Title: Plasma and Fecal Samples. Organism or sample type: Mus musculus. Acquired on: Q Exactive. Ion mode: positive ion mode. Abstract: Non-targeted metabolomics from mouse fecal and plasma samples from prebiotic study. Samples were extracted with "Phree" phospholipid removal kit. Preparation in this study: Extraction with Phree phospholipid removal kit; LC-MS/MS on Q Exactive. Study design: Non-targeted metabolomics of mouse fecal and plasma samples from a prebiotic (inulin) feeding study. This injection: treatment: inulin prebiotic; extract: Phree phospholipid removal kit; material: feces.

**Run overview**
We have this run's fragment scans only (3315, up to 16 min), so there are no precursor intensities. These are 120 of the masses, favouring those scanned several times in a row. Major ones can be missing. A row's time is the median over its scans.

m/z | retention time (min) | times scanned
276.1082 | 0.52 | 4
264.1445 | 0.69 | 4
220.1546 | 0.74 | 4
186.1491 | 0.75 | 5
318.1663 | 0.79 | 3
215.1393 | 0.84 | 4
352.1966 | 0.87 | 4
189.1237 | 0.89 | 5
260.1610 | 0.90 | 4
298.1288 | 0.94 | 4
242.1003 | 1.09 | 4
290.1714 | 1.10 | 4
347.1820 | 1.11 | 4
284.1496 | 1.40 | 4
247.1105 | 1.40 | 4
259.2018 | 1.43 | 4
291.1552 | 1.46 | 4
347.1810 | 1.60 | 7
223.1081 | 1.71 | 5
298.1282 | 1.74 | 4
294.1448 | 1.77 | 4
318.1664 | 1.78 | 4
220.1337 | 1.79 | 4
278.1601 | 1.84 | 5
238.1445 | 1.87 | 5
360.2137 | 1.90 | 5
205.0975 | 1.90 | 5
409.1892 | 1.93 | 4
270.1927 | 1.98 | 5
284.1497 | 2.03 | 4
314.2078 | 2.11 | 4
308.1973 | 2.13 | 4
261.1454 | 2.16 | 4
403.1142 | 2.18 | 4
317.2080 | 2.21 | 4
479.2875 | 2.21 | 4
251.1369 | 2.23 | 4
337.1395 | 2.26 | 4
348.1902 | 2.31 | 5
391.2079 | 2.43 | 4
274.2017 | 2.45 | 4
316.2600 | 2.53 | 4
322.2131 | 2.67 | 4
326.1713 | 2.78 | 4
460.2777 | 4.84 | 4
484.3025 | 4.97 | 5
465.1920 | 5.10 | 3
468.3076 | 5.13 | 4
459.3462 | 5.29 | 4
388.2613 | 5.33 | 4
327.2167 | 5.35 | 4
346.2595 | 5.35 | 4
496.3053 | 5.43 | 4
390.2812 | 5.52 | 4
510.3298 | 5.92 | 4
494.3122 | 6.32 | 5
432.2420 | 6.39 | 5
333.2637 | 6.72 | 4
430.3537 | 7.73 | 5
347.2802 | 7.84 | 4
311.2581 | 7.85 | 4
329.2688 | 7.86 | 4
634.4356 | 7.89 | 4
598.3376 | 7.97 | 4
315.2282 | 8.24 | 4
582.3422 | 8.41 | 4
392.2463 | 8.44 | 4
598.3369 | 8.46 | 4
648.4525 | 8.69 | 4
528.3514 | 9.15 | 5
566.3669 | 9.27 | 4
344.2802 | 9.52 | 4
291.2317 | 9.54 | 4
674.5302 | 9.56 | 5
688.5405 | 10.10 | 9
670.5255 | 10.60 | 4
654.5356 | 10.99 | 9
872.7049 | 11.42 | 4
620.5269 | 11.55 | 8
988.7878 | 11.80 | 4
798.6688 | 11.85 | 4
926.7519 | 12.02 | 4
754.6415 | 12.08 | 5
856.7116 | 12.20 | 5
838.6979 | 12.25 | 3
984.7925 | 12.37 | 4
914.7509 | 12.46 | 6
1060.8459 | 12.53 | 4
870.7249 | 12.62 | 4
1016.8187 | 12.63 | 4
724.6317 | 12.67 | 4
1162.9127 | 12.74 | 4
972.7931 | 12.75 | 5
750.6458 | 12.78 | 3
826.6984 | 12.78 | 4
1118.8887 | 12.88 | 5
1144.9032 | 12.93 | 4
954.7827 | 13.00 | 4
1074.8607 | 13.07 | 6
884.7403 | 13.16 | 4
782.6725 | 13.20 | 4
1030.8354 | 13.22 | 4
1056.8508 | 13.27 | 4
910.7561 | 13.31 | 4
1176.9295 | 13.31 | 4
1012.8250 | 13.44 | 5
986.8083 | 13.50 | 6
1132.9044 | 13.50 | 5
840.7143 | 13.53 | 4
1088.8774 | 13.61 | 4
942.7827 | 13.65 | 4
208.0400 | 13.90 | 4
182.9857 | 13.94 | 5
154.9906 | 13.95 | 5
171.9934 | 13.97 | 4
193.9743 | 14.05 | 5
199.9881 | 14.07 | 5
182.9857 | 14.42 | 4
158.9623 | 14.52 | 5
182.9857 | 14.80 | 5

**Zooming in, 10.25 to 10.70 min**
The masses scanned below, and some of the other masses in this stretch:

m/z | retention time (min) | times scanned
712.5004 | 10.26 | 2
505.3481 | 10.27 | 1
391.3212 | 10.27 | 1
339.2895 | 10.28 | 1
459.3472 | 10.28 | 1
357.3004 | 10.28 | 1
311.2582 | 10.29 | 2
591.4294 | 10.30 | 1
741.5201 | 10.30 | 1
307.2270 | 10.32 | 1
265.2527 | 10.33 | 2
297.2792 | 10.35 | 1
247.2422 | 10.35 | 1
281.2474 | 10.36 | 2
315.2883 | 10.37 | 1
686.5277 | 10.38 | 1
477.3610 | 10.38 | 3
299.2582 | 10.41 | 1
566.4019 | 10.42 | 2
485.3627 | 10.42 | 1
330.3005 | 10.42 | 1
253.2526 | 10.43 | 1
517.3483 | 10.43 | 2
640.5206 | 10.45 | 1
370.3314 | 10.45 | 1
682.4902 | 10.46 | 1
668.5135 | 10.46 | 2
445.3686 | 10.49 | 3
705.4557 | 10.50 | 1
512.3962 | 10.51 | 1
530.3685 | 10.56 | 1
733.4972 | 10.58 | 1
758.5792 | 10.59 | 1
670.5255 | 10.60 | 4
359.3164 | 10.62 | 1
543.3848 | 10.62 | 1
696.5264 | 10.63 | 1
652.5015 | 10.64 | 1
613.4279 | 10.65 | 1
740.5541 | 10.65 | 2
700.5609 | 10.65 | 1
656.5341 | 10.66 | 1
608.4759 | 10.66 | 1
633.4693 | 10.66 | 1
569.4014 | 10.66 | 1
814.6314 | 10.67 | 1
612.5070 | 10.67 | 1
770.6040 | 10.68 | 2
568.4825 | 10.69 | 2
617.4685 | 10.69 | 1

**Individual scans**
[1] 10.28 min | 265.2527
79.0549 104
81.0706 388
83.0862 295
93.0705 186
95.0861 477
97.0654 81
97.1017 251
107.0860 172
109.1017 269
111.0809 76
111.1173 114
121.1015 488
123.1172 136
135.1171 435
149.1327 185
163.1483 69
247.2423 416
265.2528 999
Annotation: The ion is C18H33O+. Confidence 1.00. Class: Fatty Acyls.
Assigned peaks: 265.2528 C18H33O+ precursor; 247.2423 C18H31+; 163.1483 C12H19+; 149.1327 C11H17+; 135.1171 C10H15+; 123.1172 C9H15+; 121.1015 C9H13+; 111.1173 C8H15+; 111.0809 C7H11O+; 109.1017 C8H13+; 107.0860 C8H11+; 97.1017 C7H13+; 97.0654 C6H9O+; 95.0861 C7H11+; 93.0705 C7H9+; 83.0862 C6H11+; 81.0706 C6H9+; 79.0549 C6H7+

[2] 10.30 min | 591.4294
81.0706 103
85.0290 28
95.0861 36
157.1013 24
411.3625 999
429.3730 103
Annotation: [M+H]+ of C35H58O7; a weak lead is CCC(CCC(C)C1CCC2C3C(=O)C=C4CC(OC5OC(CO)C(O)C(O)C5O)CCC4(C)C3CCC12C)C(C)C or something close to it. Confidence 0.67. Class: Steroids and steroid derivatives.
Assigned peaks: 429.3730 C29H49O2+; 411.3625 C29H47O+; 81.0706 C6H9+

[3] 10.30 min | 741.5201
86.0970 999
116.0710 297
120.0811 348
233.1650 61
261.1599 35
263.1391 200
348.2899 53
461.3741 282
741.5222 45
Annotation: Ion C42H69N4O7+, likely [M+H]+ of C42H68N4O7; structure open. Confidence 0.95.
Assigned peaks: 741.5222 C42H69N4O7+ precursor; 461.3741 C28H49N2O3+; 348.2899 C22H38NO2+; 263.1391 C14H19N2O3+; 233.1650 C14H21N2O+; 120.0811 C8H10N+; 116.0710 C5H10NO2+; 86.0970 C5H12N+

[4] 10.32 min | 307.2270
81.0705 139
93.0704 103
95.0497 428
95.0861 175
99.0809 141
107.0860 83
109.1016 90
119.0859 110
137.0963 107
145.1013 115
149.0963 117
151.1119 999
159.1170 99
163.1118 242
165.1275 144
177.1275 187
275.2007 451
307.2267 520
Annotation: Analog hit: FA 18:3;O2 | [M+H-H2O]+ | delta +14.0157 | +CH2. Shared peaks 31, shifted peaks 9. That gives C19H31O3+. Likely change: one more CH2 (methylated form or homolog). The link is tentative.
Assigned peaks: 307.2267 C19H31O3+ precursor; 275.2007 C18H27O2+; 177.1275 C12H17O+; 165.1275 C11H17O+; 163.1118 C11H15O+; 159.1170 C12H15+; 151.1119 C10H15O+; 149.0963 C10H13O+; 145.1013 C11H13+; 137.0963 C9H13O+; 119.0859 C9H11+; 109.1016 C8H13+; 107.0860 C8H11+; 99.0809 C6H11O+; 95.0861 C7H11+; 95.0497 C6H7O+; 93.0704 C7H9+; 81.0705 C6H9+

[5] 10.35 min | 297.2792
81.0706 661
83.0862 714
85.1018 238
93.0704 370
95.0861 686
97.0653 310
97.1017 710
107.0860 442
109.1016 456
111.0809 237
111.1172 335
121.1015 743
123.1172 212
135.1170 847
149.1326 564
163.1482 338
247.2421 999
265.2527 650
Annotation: Ion C19H37O2+, likely [M+H]+ of C19H36O2; structure open. Confidence 0.84. Class: Fatty Acyls.
Assigned peaks: 265.2527 C18H33O+; 247.2421 C18H31+; 163.1482 C12H19+; 149.1326 C11H17+; 135.1170 C10H15+; 123.1172 C9H15+; 121.1015 C9H13+; 111.1172 C8H15+; 111.0809 C7H11O+; 109.1016 C8H13+; 107.0860 C8H11+; 97.1017 C7H13+; 97.0653 C6H9O+; 95.0861 C7H11+; 93.0704 C7H9+; 85.1018 C6H13+; 83.0862 C6H11+; 81.0706 C6H9+

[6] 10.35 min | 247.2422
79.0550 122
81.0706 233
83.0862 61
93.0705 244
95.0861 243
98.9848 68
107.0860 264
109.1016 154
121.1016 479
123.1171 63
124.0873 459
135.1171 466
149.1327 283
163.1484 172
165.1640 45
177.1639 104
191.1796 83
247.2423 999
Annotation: The ion is C18H31+. Confidence 1.00.
Assigned peaks: 247.2423 C18H31+ precursor; 191.1796 C14H23+; 177.1639 C13H21+; 165.1640 C12H21+; 163.1484 C12H19+; 149.1327 C11H17+; 135.1171 C10H15+; 123.1171 C9H15+; 121.1016 C9H13+; 109.1016 C8H13+; 107.0860 C8H11+; 95.0861 C7H11+; 93.0705 C7H9+; 83.0862 C6H11+; 81.0706 C6H9+; 79.0550 C6H7+

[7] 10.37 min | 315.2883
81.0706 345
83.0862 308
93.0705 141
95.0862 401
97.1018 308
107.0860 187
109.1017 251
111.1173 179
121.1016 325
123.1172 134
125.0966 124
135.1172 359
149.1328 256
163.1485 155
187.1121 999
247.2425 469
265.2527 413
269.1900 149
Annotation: Ion C19H39O3+, likely [M+H]+ of C19H38O3; structure open. Confidence 0.93. Class: Fatty Acyls.
Assigned peaks: 265.2527 C18H33O+; 247.2425 C18H31+; 163.1485 C12H19+; 149.1328 C11H17+; 135.1172 C10H15+; 125.0966 C8H13O+; 123.1172 C9H15+; 121.1016 C9H13+; 111.1173 C8H15+; 109.1017 C8H13+; 107.0860 C8H11+; 97.1018 C7H13+; 95.0862 C7H11+; 93.0705 C7H9+; 83.0862 C6H11+; 81.0706 C6H9+
Chance of each structure for C19H38O3 [M+H]+: methyl 8-hydroxyoctadecanoate, CCCCCCCCCCC(O)CCCCCCC(=O)OC (6%); methyl (9R)-9-hydroxyoctadecanoate, CCCCCCCCCC(O)CCCCCCCC(=O)OC (4%); methyl 13-hydroxyoctadecanoate, CCCCCC(O)CCCCCCCCCCCC(=O)OC (3%); Octadecanoic acid, 7-hydroxy-, methyl ester, CCCCCCCCCCCC(O)CCCCCC(=O)OC (3%); something else (84%)

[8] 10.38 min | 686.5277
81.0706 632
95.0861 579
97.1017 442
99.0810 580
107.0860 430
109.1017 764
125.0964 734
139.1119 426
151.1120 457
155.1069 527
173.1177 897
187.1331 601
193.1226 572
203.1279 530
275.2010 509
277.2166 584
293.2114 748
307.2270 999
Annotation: Fragments with one fitting formula: 173.1177 C9H17O3+, 155.1069 C9H15O2+, 151.1120 C10H15O+, 139.1119 C9H15O+, 125.0964 C8H13O+, 109.1017 C8H13+, 107.0860 C8H11+, 99.0810 C6H11O+, 97.1017 C7H13+, 95.0861 C7H11+, 81.0706 C6H9+. Candidate ion formulas, none certain: C42H73NO4P+, score 0.24.

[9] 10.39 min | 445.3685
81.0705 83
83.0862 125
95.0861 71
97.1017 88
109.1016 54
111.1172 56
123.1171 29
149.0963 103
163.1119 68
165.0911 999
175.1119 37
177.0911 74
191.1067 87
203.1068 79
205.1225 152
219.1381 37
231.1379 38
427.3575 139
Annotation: The ion is C29H49O3+. Confidence 1.00. Class: Prenol lipids.
Assigned peaks: 427.3575 C29H47O2+; 205.1225 C13H17O2+; 203.1068 C13H15O2+; 191.1067 C12H15O2+; 177.0911 C11H13O2+; 165.0911 C10H13O2+; 163.1119 C11H15O+; 149.0963 C10H13O+; 111.1172 C8H15+; 109.1016 C8H13+; 97.1017 C7H13+; 95.0861 C7H11+; 83.0862 C6H11+; 81.0705 C6H9+

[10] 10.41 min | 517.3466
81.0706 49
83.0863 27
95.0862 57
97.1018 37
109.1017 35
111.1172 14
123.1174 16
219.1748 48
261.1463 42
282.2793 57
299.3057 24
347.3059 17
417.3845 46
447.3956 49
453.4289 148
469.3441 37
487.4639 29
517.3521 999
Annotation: Neutral losses: CH4S to 469.3441. Fragments with one fitting formula: 123.1174 C9H15+, 111.1172 C8H15+, 109.1017 C8H13+, 97.1018 C7H13+, 95.0862 C7H11+, 83.0863 C6H11+, 81.0706 C6H9+.

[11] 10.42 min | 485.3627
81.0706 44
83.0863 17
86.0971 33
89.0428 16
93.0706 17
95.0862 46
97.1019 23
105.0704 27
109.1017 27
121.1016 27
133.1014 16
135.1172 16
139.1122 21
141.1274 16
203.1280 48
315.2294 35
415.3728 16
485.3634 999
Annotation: Fragments with one fitting formula: 139.1122 C9H15O+, 135.1172 C10H15+, 133.1014 C10H13+, 121.1016 C9H13+, 109.1017 C8H13+, 105.0704 C8H9+, 97.1019 C7H13+, 95.0862 C7H11+, 93.0706 C7H9+, 86.0971 C5H12N+, 83.0863 C6H11+, 81.0706 C6H9+.

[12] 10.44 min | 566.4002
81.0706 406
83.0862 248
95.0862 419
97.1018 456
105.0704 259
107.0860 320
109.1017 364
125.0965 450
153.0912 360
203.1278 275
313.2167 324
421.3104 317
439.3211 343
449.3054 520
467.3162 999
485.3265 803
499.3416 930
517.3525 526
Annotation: Fragments with one fitting formula: 125.0965 C8H13O+, 109.1017 C8H13+, 107.0860 C8H11+, 105.0704 C8H9+, 97.1018 C7H13+, 95.0862 C7H11+, 83.0862 C6H11+, 81.0706 C6H9+.

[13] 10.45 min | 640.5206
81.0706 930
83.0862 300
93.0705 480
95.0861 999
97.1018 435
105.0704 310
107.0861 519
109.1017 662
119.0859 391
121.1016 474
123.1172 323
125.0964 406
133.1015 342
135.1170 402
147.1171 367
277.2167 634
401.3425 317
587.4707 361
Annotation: Fragments with one fitting formula: 147.1171 C11H15+, 135.1170 C10H15+, 133.1015 C10H13+, 125.0964 C8H13O+, 123.1172 C9H15+, 121.1016 C9H13+, 119.0859 C9H11+, 109.1017 C8H13+, 107.0861 C8H11+, 105.0704 C8H9+, 97.1018 C7H13+, 95.0861 C7H11+, 93.0705 C7H9+, 83.0862 C6H11+, 81.0706 C6H9+.

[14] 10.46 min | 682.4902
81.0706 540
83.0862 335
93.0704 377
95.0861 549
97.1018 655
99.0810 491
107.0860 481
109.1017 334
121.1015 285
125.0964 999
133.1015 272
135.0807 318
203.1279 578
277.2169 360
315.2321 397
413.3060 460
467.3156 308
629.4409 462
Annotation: Tentative composition C38H68NO9+. Confidence 0.69.
Assigned peaks: 629.4409 C38H61O7+; 315.2321 C21H31O2+; 277.2169 C18H29O2+; 203.1279 C10H19O4+; 135.0807 C9H11O+; 133.1015 C10H13+; 125.0964 C8H13O+; 121.1015 C9H13+; 109.1017 C8H13+; 107.0860 C8H11+; 99.0810 C6H11O+; 97.1018 C7H13+; 95.0861 C7H11+; 93.0704 C7H9+; 83.0862 C6H11+; 81.0706 C6H9+

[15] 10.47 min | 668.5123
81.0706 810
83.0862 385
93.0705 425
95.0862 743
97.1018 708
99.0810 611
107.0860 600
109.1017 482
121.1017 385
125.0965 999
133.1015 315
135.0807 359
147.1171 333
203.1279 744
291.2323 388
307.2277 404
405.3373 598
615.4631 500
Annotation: Fragments with one fitting formula: 147.1171 C11H15+, 135.0807 C9H11O+, 133.1015 C10H13+, 125.0965 C8H13O+, 121.1017 C9H13+, 109.1017 C8H13+, 107.0860 C8H11+, 99.0810 C6H11O+, 97.1018 C7H13+, 95.0862 C7H11+, 93.0705 C7H9+, 83.0862 C6H11+, 81.0706 C6H9+. Candidate ion formulas, none certain: C38H70NO8+, score 0.26.

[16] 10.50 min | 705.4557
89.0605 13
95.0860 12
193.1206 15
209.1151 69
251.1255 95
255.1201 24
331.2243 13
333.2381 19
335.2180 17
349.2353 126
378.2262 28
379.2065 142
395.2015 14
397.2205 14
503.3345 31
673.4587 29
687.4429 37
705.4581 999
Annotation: Fragments with one fitting formula: 95.0860 C7H11+, 89.0605 C4H9O2+.

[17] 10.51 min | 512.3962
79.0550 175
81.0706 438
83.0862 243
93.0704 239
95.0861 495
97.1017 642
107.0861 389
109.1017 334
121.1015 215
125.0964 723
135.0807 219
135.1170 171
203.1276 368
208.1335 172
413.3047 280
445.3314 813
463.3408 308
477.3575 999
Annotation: Ion C29H54NO6+, likely [M+NH4]+ of C29H50O6; structure open. Confidence 0.84.
Assigned peaks: 477.3575 C29H49O5+; 445.3314 C28H45O4+; 413.3047 C27H41O3+; 208.1335 C12H18NO2+; 203.1276 C10H19O4+; 135.1170 C10H15+; 135.0807 C9H11O+; 125.0964 C8H13O+; 121.1015 C9H13+; 109.1017 C8H13+; 107.0861 C8H11+; 97.1017 C7H13+; 95.0861 C7H11+; 93.0704 C7H9+; 83.0862 C6H11+; 81.0706 C6H9+; 79.0550 C6H7+

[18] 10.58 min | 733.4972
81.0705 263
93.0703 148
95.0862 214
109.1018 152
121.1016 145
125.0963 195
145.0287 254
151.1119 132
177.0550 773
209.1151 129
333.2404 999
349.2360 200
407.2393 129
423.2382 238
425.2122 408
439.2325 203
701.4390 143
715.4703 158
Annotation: Fragments with one fitting formula: 151.1119 C10H15O+, 125.0963 C8H13O+, 121.1016 C9H13+, 109.1018 C8H13+, 95.0862 C7H11+, 93.0703 C7H9+, 81.0705 C6H9+.

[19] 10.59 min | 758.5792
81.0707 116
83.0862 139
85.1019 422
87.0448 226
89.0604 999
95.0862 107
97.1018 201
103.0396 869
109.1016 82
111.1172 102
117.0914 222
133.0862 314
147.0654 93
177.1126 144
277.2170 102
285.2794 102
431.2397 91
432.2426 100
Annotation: Candidate ion formulas, none certain: C42H80NO10+, score 0.82. If right, neutral C42H79NO10, [M+H]+. If C42H80NO10+: fragments: 285.2794 C18H37O2+, 277.2170 C18H29O2+, 147.0654 C6H11O4+, 117.0914 C6H13O2+, 111.1172 C8H15+, 109.1016 C8H13+, 103.0396 C4H7O3+, 97.1018 C7H13+, 95.0862 C7H11+, 87.0448 C4H7O2+, 85.1019 C6H13+, 83.0862 C6H11+, 81.0707 C6H9+.

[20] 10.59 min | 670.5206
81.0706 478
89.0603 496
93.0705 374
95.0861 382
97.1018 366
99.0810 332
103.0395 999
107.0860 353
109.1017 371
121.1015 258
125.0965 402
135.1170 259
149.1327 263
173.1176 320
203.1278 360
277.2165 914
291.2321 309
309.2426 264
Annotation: Fragments with one fitting formula: 173.1176 C9H17O3+, 149.1327 C11H17+, 135.1170 C10H15+, 125.0965 C8H13O+, 121.1015 C9H13+, 109.1017 C8H13+, 107.0860 C8H11+, 103.0395 C4H7O3+, 99.0810 C6H11O+, 97.1018 C7H13+, 95.0861 C7H11+, 93.0705 C7H9+, 89.0603 C4H9O2+, 81.0706 C6H9+.

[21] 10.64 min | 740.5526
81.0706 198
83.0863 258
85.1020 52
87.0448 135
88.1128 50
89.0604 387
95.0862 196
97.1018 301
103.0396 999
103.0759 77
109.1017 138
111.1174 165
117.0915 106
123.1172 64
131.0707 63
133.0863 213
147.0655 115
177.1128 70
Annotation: [M+NH4]+ of C38H74O12; a weak lead is CCCCCCCCC=CCCCCCCCCOCCOCCOCCOCCOCCOCCOCCOCCOCCOCC(=O)O or something close to it. Confidence 0.53. Class: Carboxylic acids and derivatives.
Assigned peaks: 177.1128 C8H17O4+; 147.0655 C6H11O4+; 133.0863 C6H13O3+; 131.0707 C6H11O3+; 123.1172 C9H15+; 117.0915 C6H13O2+; 111.1174 C8H15+; 109.1017 C8H13+; 103.0759 C5H11O2+; 103.0396 C4H7O3+; 97.1018 C7H13+; 95.0862 C7H11+; 89.0604 C4H9O2+; 87.0448 C4H7O2+; 85.1020 C6H13+; 83.0863 C6H11+; 81.0706 C6H9+

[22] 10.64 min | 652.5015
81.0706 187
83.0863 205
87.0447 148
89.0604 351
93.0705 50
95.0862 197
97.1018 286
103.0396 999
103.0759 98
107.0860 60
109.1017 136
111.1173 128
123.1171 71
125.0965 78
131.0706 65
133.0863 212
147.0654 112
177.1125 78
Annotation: Ion C34H70NO10+, likely [M+NH4]+ of C34H66O10; structure open. Confidence 0.86. Class: Carboxylic acids and derivatives.
Assigned peaks: 147.0654 C6H11O4+; 131.0706 C6H11O3+; 125.0965 C8H13O+; 123.1171 C9H15+; 111.1173 C8H15+; 109.1017 C8H13+; 107.0860 C8H11+; 103.0759 C5H11O2+; 103.0396 C4H7O3+; 97.1018 C7H13+; 95.0862 C7H11+; 93.0705 C7H9+; 87.0447 C4H7O2+; 83.0863 C6H11+; 81.0706 C6H9+
Chance of each structure for C34H66O10 [M+NH4]+: CCCCCCCCC=CCCCCCCCCOCCOCCOCCOCCOCCOCCOCCOCC(=O)O (in silico) (21%); something else (79%)

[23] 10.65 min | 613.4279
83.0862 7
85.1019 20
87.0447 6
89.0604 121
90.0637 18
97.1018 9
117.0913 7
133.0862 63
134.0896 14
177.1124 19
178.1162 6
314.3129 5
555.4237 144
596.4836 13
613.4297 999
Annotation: Tentative composition C41H57O4+. A better scan would help confirm this. Confidence 0.55.
Assigned peaks: 613.4297 C41H57O4+ precursor; 117.0913 C6H13O2+; 97.1018 C7H13+; 87.0447 C4H7O2+; 85.1019 C6H13+; 83.0862 C6H11+

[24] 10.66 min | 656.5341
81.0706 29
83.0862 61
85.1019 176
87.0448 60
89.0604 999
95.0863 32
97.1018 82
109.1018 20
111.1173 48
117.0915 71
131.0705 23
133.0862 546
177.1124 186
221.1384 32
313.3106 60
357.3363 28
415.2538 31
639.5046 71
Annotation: [M+NH4]+ of C34H70O10; a weak lead is CCCCCCCCCCCCCCCCOCCOCCOCCOCCOCCOCCOCCOCCOCCO or something close to it. Confidence 0.67.
Assigned peaks: 639.5046 C34H71O10+; 313.3106 C20H41O2+; 117.0915 C6H13O2+; 111.1173 C8H15+; 97.1018 C7H13+; 87.0448 C4H7O2+; 85.1019 C6H13+; 83.0862 C6H11+

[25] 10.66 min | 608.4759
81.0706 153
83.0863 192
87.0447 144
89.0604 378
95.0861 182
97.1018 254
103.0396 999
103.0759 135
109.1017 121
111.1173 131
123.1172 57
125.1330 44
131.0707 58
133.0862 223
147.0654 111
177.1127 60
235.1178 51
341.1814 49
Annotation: Ion C32H66NO9+, likely [M+NH4]+ of C32H62O9; structure open. Confidence 0.71.
Assigned peaks: 341.1814 C14H29O9+; 235.1178 C10H19O6+; 147.0654 C6H11O4+; 131.0707 C6H11O3+; 125.1330 C9H17+; 123.1172 C9H15+; 111.1173 C8H15+; 109.1017 C8H13+; 103.0759 C5H11O2+; 103.0396 C4H7O3+; 97.1018 C7H13+; 95.0861 C7H11+; 87.0447 C4H7O2+; 83.0863 C6H11+; 81.0706 C6H9+
Chance of each structure for C32H62O9 [M+NH4]+: CCCCCCCCC=CCCCCCCCCOCCOCCOCCOCCOCCOCCOCC(=O)O (in silico) (21%); something else (79%)

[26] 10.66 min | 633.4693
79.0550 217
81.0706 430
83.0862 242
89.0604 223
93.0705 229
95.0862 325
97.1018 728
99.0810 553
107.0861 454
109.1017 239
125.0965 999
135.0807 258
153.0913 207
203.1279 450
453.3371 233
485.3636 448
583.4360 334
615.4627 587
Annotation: Fragments with one fitting formula: 135.0807 C9H11O+, 125.0965 C8H13O+, 109.1017 C8H13+, 107.0861 C8H11+, 99.0810 C6H11O+, 97.1018 C7H13+, 95.0862 C7H11+, 93.0705 C7H9+, 89.0604 C4H9O2+, 83.0862 C6H11+, 81.0706 C6H9+, 79.0550 C6H7+.

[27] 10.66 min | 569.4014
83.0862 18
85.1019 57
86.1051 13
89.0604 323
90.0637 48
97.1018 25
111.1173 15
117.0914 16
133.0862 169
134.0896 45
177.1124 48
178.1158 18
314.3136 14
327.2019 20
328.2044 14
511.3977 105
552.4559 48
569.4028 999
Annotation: Tentative composition C30H58NaO8+. Confidence 0.53.
Assigned peaks: 569.4028 C30H58NaO8+ precursor; 511.3977 C28H56NaO6+; 327.2019 C14H31O8+; 117.0914 C6H13O2+; 111.1173 C8H15+; 97.1018 C7H13+; 85.1019 C6H13+; 83.0862 C6H11+
Chance of each structure for C30H58O8 [M+Na]+: CCCCCCCCC=CCCCCCCCCOCCOCCOCCOCCOCCOCC(=O)O (38%); something else (62%)

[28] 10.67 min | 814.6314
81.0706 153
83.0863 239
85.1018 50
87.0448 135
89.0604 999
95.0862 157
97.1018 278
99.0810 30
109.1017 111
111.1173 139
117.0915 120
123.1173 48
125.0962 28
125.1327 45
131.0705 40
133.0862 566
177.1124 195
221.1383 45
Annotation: Fragments with one fitting formula: 133.0862 C6H13O3+, 117.0915 C6H13O2+, 111.1173 C8H15+, 109.1017 C8H13+, 97.1018 C7H13+, 95.0862 C7H11+, 89.0604 C4H9O2+, 87.0448 C4H7O2+, 85.1018 C6H13+, 83.0863 C6H11+, 81.0706 C6H9+.

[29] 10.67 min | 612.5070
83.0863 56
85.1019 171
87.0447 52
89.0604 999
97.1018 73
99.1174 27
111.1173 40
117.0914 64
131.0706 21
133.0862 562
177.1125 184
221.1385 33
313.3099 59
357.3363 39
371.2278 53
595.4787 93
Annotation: [M+NH4]+ of C32H66O9; a weak lead is CCCCCCCCCCCCCCCCOCCOCCOCCOCCOCCOCCOCCOCCO or something close to it. Confidence 0.54. Class: Organooxygen compounds.
Assigned peaks: 595.4787 C32H67O9+; 371.2278 C16H35O9+; 313.3099 C20H41O2+; 117.0914 C6H13O2+; 111.1173 C8H15+; 97.1018 C7H13+; 87.0447 C4H7O2+; 85.1019 C6H13+; 83.0863 C6H11+

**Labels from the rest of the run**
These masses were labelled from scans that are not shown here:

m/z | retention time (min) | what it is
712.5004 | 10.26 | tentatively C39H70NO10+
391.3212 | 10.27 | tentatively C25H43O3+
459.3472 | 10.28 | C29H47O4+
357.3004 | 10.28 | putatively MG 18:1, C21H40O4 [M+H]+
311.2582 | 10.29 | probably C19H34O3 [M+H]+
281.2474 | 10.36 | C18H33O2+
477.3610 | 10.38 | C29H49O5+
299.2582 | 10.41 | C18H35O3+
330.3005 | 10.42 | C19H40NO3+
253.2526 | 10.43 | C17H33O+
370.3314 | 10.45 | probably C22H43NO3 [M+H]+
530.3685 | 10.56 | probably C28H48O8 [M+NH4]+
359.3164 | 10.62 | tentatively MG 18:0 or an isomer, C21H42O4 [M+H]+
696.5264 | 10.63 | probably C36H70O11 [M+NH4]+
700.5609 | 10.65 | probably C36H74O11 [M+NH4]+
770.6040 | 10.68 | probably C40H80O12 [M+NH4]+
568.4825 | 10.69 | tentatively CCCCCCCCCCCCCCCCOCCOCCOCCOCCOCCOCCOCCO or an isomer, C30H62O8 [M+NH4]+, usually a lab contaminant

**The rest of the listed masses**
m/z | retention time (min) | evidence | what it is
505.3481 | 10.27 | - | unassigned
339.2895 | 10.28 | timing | probably [M+H-H2O]+ of the molecule that gives 357.3004 (putatively MG 18:1)
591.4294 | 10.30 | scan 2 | tentatively CCC(CCC(C)C1CCC2C3C(=O)C=C4CC(OC5OC(CO)C(O)C(O)C5O)CCC4(C)C3CCC12C)C(C)C or an isomer, C35H58O7 [M+H]+
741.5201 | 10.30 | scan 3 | probably C42H68N4O7 [M+H]+
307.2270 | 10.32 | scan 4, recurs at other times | C19H31O3+ (perhaps background, or a peak's tail)
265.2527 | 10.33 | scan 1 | C18H33O+
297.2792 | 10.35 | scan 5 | probably C19H36O2 [M+H]+
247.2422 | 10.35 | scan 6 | C18H31+
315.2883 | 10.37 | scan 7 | probably C19H38O3 [M+H]+
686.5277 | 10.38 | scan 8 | unassigned
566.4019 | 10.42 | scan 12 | unassigned
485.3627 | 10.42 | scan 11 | unassigned
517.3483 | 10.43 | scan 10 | unassigned
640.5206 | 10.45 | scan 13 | unassigned
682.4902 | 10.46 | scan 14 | tentatively C38H68NO9+
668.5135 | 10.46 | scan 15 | unassigned
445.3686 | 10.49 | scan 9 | C29H49O3+
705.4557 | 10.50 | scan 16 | unassigned
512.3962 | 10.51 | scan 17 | probably C29H50O6 [M+NH4]+
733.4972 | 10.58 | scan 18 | unassigned
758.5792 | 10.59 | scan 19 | unassigned
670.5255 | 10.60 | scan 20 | unassigned
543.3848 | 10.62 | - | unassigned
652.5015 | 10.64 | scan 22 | probably C34H66O10 [M+NH4]+
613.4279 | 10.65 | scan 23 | tentatively C41H57O4+
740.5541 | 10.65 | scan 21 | tentatively CCCCCCCCC=CCCCCCCCCOCCOCCOCCOCCOCCOCCOCCOCCOCCOCC(=O)O or an isomer, C38H74O12 [M+NH4]+, usually a lab contaminant
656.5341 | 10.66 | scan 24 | tentatively CCCCCCCCCCCCCCCCOCCOCCOCCOCCOCCOCCOCCOCCOCCO or an isomer, C34H70O10 [M+NH4]+, usually a lab contaminant
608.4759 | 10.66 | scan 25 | probably C32H62O9 [M+NH4]+
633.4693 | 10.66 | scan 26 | unassigned
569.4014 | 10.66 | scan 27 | tentatively C30H58NaO8+
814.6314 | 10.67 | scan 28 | unassigned
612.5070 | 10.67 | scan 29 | tentatively CCCCCCCCCCCCCCCCOCCOCCOCCOCCOCCOCCOCCOCCO or an isomer, C32H66O9 [M+NH4]+, usually a lab contaminant
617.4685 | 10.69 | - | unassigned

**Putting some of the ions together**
- At 10.28 min, 2 masses probably come from one molecule, putatively MG 18:1 (C21H40O4): 357.3004 [M+H]+ and 339.2895 [M+H-H2O]+.